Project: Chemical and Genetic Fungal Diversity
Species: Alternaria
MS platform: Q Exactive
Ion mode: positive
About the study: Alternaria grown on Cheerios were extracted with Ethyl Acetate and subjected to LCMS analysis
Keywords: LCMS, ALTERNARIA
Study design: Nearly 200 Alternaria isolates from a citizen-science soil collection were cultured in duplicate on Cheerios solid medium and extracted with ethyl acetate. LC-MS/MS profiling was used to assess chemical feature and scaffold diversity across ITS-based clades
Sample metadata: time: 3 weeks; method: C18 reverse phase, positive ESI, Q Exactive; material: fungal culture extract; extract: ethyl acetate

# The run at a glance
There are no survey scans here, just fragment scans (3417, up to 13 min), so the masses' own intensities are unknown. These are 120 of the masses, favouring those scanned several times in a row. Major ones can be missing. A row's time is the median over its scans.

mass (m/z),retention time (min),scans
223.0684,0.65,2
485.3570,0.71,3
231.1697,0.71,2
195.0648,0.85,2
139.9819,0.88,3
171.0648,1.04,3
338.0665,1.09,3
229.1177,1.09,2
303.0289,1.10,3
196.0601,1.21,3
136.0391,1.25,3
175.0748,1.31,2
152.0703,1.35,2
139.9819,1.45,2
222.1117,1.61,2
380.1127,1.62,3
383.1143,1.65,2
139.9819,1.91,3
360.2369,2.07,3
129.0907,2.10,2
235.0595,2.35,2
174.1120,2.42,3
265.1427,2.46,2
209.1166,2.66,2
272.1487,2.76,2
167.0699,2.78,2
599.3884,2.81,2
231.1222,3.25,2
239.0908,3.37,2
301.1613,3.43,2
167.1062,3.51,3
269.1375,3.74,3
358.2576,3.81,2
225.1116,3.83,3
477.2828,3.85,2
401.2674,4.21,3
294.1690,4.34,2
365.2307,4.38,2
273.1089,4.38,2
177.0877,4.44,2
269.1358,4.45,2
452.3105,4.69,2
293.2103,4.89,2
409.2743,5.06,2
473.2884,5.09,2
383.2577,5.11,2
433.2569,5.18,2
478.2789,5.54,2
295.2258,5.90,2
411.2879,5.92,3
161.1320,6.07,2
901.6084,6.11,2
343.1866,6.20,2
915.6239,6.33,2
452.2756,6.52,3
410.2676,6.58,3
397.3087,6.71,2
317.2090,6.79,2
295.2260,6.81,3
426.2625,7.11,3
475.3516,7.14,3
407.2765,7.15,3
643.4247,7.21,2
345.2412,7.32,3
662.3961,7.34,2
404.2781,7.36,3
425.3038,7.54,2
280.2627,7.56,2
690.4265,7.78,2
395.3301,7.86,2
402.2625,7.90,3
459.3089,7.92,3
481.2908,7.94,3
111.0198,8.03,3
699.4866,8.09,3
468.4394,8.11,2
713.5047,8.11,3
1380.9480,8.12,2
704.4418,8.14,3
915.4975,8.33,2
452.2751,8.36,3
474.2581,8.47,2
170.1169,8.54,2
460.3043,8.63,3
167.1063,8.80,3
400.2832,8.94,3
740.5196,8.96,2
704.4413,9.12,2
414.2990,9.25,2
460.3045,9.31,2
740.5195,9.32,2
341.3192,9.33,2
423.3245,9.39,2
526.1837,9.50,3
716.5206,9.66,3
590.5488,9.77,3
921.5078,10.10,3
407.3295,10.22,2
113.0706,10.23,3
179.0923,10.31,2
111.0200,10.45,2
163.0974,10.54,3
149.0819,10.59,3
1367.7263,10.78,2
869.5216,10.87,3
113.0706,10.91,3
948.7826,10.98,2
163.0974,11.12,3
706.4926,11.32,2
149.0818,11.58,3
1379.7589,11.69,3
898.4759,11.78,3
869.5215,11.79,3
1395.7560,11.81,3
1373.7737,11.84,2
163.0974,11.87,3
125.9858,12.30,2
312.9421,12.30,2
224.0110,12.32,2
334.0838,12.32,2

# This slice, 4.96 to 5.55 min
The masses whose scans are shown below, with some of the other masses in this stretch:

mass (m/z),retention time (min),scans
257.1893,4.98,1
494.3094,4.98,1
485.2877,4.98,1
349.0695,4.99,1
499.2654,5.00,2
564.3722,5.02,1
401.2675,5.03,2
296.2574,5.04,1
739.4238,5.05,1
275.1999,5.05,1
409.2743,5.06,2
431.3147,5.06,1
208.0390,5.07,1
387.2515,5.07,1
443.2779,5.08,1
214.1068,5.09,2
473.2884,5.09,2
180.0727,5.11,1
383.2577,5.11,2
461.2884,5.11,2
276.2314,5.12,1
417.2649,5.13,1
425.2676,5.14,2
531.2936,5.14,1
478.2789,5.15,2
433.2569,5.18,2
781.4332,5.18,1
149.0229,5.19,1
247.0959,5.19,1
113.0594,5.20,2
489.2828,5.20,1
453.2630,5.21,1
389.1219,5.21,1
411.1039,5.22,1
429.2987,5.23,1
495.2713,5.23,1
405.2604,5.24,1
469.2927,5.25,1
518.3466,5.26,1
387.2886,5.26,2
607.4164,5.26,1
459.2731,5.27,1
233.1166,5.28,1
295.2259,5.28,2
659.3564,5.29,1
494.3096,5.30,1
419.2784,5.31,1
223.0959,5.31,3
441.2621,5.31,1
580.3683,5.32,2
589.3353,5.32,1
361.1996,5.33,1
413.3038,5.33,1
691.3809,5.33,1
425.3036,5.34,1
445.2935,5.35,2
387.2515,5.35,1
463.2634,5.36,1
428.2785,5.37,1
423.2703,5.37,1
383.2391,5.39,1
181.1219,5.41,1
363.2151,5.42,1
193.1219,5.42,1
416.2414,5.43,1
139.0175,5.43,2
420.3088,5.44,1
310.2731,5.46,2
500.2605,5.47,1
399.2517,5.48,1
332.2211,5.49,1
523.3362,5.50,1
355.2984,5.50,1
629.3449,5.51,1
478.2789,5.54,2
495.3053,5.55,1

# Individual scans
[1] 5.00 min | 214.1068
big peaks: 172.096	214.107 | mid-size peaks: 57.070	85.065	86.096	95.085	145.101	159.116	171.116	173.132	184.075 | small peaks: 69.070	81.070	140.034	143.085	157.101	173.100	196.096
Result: The ion is C10H16NO4+.

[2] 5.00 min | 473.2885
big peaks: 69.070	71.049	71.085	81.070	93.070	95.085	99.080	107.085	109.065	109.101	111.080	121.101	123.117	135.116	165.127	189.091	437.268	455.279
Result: Tentative composition C28H41O6+.

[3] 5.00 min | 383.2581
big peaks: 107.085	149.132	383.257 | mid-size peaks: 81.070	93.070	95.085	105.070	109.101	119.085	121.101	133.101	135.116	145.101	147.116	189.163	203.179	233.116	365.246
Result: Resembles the [M+H-H2O]+ spectrum of terpestacin (CC1=CCC2(C)C(=O)C(O)=C(C(C)CO)C2CC=C(C)C(O)CCC(C)=CCC1, m/z 385.2737); the precursor differs by -H2. 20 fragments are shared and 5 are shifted. Ion formula C25H35O3+. Treat the relationship as a lead only.

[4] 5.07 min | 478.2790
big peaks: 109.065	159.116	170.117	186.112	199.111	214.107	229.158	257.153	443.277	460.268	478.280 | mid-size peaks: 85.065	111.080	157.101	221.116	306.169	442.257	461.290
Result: The ion is C26H40NO7+.

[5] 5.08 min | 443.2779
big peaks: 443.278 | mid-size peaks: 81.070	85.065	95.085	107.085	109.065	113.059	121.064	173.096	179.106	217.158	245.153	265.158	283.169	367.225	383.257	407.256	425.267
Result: The ion is C27H39O5+.

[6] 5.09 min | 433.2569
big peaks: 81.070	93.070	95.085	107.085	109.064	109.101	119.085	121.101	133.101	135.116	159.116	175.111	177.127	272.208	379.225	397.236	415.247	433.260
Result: Precursor loses H2O to 415.247, 2 H2O to 397.236, 3 H2O to 379.225. The ion is C25H37O6+.

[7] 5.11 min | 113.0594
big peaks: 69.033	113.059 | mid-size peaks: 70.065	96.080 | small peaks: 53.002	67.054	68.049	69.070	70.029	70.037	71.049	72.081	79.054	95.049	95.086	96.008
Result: The ion is C6H9O2+.
Candidates for C6H10O3 [M+H-H2O]+, with the chance of each: (Hydroxyethyl)methacrylate, C=C(C)C(=O)OCCO: 39%; something else: 61%

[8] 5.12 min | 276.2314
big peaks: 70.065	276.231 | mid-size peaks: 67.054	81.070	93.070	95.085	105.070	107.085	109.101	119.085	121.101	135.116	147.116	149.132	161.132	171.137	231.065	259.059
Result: Tentative composition C18H30NO+.

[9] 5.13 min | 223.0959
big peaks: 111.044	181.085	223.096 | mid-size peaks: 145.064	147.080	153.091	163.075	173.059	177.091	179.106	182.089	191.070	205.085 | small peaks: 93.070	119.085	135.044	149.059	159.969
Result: The ion is C12H15O4+.

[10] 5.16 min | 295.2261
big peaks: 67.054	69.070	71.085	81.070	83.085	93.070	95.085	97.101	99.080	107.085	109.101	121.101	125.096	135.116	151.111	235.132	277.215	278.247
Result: FA 18:3;O, C18H30O3, [M+H]+ (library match). The places of the oxygens and of any double bond are not determined.

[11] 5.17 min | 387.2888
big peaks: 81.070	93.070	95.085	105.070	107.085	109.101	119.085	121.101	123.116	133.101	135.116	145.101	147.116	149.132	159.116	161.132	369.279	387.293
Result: C25H38O3, [M+H]+: 9-acetyl-17-hydroxy-10,14-dimethyl-20-oxahexacyclo[11.9.0.0<2,10>.0<4,9>.0<14, 19>.0<19,21>]docosane or an isomer (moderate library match). CC(=O)C12CCCCC1CC1C3CC4OC45CC(O)CCC5(C)C3CCC12C

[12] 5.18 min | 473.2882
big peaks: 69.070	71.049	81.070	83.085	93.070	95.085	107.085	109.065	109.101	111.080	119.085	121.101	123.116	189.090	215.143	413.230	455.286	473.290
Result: The ion is C28H41O6+.

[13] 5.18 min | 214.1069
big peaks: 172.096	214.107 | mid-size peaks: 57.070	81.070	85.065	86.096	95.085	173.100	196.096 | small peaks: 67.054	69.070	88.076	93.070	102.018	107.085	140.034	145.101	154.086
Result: The ion is C10H16NO4+.

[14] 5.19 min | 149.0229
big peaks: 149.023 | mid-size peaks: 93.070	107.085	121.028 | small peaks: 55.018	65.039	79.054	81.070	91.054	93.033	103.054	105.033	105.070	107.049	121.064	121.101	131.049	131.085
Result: Precursor loses CO to 121.028, CO2 to 105.033. The ion is C8H5O3+.

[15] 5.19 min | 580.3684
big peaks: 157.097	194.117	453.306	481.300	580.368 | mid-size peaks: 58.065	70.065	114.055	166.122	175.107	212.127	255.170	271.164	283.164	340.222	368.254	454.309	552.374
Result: Putatively 3-L-Valinedestruxin B (C29H49N5O7, [M+H]+): CC(C)C1NC(=O)C(C(C)CC)NC(=O)C2CCCN2C(=O)C(CC(C)C)OC(=O)CCNC(=O)C(C)N(C)C1=O Stereochemistry is not determined.

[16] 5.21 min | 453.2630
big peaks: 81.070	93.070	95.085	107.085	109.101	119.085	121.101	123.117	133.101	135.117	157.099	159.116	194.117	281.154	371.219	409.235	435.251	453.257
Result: Fragments with one fitting formula: 123.117 C9H15+, 109.101 C8H13+, 107.085 C8H11+, 95.085 C7H11+, 81.070 C6H9+. Formula: undetermined. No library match.

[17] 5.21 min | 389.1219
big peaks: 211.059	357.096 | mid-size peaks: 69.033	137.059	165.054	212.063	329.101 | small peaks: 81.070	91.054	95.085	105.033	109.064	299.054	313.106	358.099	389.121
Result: Neutral formula C20H20O8 ([M+H]+); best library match 3-O-methylfunicone, SMILES CC=Cc1occ(C(=O)c2c(OC)cc(OC)cc2C(=O)OC)c(=O)c1OC.

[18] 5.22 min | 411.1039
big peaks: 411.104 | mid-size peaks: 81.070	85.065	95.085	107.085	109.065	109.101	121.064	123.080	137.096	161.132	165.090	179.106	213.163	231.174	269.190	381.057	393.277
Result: Elutes with scan 17, and the two masses fit one molecule, C20H20O8, as [M+H]+ there and [M+Na]+ here. The ion is then C20H20NaO8+.

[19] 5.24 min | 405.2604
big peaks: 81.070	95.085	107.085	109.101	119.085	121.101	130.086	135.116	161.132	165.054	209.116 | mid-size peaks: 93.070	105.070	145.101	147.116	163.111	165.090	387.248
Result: Fragments with one fitting formula: 130.086 C6H12NO2+, 109.101 C8H13+, 107.085 C8H11+, 95.085 C7H11+, 81.070 C6H9+. Formula: undetermined. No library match.

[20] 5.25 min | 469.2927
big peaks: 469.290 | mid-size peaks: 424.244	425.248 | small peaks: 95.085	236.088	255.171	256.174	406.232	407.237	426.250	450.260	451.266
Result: Tentative composition C27H42NaO5+. Another ion of the same compound would help confirm this.

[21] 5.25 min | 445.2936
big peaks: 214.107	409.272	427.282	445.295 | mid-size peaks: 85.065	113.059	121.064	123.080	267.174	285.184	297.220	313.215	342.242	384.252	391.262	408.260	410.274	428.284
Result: Precursor loses H2O to 427.282, 2 H2O to 409.272, 3 H2O to 391.262. Likely formula C27H40O5 ([M+H]+, ion C27H41O5+). This scan alone may not settle the call.

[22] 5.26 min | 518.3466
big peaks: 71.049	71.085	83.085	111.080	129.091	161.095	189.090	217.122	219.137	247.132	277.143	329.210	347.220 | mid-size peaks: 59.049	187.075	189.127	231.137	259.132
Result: Fragments with one fitting formula: 129.091 C7H13O2+, 111.080 C7H11O+, 83.085 C6H11+, 71.085 C5H11+, 71.049 C4H7O+. Ranked ion formulas (unconfirmed): C30H48NO6+, score 0.88. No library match.

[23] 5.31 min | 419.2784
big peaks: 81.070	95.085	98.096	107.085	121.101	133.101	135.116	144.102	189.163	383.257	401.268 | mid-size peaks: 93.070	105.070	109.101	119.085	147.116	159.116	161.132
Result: Precursor loses H2O to 401.268, 2 H2O to 383.257. Likely formula C25H38O5 ([M+H]+, ion C25H39O5+).

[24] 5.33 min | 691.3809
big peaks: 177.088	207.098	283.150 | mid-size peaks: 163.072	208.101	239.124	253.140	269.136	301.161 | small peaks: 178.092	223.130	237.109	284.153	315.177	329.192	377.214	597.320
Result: Ranked ion formulas (unconfirmed): C39H56NaO9+, score 0.13. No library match.

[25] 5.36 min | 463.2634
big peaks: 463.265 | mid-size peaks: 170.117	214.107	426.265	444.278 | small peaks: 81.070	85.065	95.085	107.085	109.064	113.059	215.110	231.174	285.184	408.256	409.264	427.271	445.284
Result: Tentative composition C24H40NaO7+. Another ion of the same compound would help confirm this.

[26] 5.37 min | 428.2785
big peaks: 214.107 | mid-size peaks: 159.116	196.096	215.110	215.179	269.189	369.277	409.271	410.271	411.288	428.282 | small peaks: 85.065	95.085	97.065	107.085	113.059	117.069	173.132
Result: Likely formula C26H37NO4 ([M+H]+, ion C26H38NO4+).

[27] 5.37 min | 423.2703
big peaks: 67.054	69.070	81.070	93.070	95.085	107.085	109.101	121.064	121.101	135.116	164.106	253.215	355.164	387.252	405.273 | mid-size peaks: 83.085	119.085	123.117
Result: Tentative composition C22H40NaO6+. Another ion of the same compound would help confirm this.

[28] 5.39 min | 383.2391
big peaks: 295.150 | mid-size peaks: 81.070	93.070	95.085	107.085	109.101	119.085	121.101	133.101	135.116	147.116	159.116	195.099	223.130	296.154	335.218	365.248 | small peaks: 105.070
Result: Likely formula C19H36O6 ([M+Na]+, ion C19H36NaO6+). Another ion of the same compound would help confirm this.

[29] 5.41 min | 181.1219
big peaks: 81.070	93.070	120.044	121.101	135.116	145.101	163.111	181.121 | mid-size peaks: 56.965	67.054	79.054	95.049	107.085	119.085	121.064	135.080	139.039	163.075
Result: Precursor loses H2O to 163.111, 2 H2O to 145.101, CH2O2 to 135.116, C2H6O to 135.080. Likely formula C11H16O2 ([M+H]+, ion C11H17O2+).

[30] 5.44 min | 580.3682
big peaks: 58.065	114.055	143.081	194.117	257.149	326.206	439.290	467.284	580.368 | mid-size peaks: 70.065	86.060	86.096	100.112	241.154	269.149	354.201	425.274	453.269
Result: Tentatively CCC(C)C1NC(=O)C2CCCN2C(=O)C(C(C)C)OC(=O)CCNC(=O)C(C)N(C)C(=O)C(C(C)C)N(C)C1=O or a related isomer (C29H49N5O7, [M+H]+).

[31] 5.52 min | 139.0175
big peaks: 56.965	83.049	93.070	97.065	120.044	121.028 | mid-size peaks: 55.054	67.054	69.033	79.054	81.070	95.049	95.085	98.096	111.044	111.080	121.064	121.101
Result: Reads as calcium adduct ion (CaC4H7N2O+). This scan alone may not settle the call.

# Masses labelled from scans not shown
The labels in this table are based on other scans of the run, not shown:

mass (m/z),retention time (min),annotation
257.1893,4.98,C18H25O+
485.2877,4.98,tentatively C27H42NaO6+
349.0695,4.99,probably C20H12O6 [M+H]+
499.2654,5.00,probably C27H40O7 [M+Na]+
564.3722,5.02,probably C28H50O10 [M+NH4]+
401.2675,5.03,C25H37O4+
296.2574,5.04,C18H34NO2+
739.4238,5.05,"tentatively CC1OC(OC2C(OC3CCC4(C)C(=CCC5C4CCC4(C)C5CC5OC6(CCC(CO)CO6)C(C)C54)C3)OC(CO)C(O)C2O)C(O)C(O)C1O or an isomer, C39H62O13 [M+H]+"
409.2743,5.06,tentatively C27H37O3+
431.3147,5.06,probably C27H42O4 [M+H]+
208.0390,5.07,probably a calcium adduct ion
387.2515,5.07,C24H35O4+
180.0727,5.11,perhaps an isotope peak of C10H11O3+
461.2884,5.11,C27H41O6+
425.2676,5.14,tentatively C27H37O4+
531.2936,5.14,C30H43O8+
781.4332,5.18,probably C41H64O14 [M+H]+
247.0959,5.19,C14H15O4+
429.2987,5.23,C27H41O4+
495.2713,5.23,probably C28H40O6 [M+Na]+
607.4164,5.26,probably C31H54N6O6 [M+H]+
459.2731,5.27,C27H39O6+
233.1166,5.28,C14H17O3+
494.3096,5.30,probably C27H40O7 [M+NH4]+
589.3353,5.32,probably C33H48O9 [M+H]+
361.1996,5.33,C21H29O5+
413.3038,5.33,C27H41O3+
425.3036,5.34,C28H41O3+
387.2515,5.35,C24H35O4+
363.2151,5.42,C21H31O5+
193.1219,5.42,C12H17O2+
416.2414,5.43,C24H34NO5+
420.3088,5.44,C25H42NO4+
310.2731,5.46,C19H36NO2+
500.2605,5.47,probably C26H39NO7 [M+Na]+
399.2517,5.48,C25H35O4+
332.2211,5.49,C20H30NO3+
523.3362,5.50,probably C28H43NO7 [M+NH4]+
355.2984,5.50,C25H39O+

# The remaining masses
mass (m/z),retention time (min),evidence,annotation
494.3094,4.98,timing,probably [M+NH4]+ of the molecule that gives 499.2654 (C27H40O7)
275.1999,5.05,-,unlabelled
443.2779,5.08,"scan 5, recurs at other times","C27H39O5+ (perhaps background, or a peak's tail)"
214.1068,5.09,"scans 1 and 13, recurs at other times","C10H16NO4+ (perhaps background, or a peak's tail)"
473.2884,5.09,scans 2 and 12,tentatively C28H41O6+
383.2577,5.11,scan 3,C25H35O3+
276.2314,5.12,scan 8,tentatively C18H30NO+
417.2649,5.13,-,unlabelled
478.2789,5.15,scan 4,C26H40NO7+
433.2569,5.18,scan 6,C25H37O6+
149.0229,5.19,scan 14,probably C8H5O3+
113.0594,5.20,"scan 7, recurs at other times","C6H9O2+ (perhaps background, or a peak's tail)"
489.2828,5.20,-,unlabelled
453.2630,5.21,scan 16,unlabelled
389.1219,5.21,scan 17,"putatively 3-O-methylfunicone, C20H20O8 [M+H]+"
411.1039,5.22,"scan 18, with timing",probably [M+Na]+ of the molecule that gives 389.1219 (putatively 3-O-methylfunicone)
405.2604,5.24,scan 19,unlabelled
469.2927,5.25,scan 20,tentatively C27H42NaO5+
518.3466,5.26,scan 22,unlabelled
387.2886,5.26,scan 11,"tentatively 9-acetyl-17-hydroxy-10,14-dimethyl-20-oxahexacyclo[11.9.0.0<2,10>.0<4,9>.0<14, 19>.0<19,21>]docosane or an isomer, C25H38O3 [M+H]+"
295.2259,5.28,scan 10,"putatively FA 18:3;O, C18H30O3 [M+H]+"
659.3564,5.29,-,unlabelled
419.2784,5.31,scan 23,probably C25H38O5 [M+H]+
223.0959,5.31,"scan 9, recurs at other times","C12H15O4+ (perhaps background, or a peak's tail)"
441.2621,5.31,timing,probably [M+H-2H2O]+ of the molecule that gives 494.3096 (C27H40O7)
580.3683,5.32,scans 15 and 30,"putatively 3-L-Valinedestruxin B or an isomer, C29H49N5O7 [M+H]+"
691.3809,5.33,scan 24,unlabelled
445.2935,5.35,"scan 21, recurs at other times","probably C27H40O5 [M+H]+ (perhaps background, or a peak's tail)"
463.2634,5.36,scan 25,tentatively C24H40NaO7+
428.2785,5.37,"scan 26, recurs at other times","probably C26H37NO4 [M+H]+ (perhaps background, or a peak's tail)"
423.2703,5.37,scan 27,tentatively C22H40NaO6+
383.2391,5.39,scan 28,probably C19H36O6 [M+Na]+
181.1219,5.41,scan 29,probably C11H16O2 [M+H]+
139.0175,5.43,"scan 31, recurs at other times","probably a calcium adduct ion (perhaps background, or a peak's tail)"
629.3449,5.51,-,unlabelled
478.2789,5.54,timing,probably [M+H]+ of the molecule that gives 500.2605 (C26H39NO7)
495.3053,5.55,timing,probably [M+NH4]+ of the molecule that gives 500.2605 (C26H39NO7)

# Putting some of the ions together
- At 5.00 min, 2 masses probably come from one molecule, C27H40O7: 499.2654 [M+Na]+ and 494.3094 [M+NH4]+.
- At 5.21 min, 2 masses probably come from one molecule, putatively 3-O-methylfunicone (C20H20O8): 389.1219 [M+H]+ and 411.1039 [M+Na]+.
- At 5.30 min, 2 masses probably come from one molecule, C27H40O7: 494.3096 [M+NH4]+ and 441.2621 [M+H-2H2O]+.
- At 5.47 min, 3 masses probably come from one molecule, C26H39NO7: 500.2605 [M+Na]+, 478.2789 [M+H]+ and 495.3053 [M+NH4]+.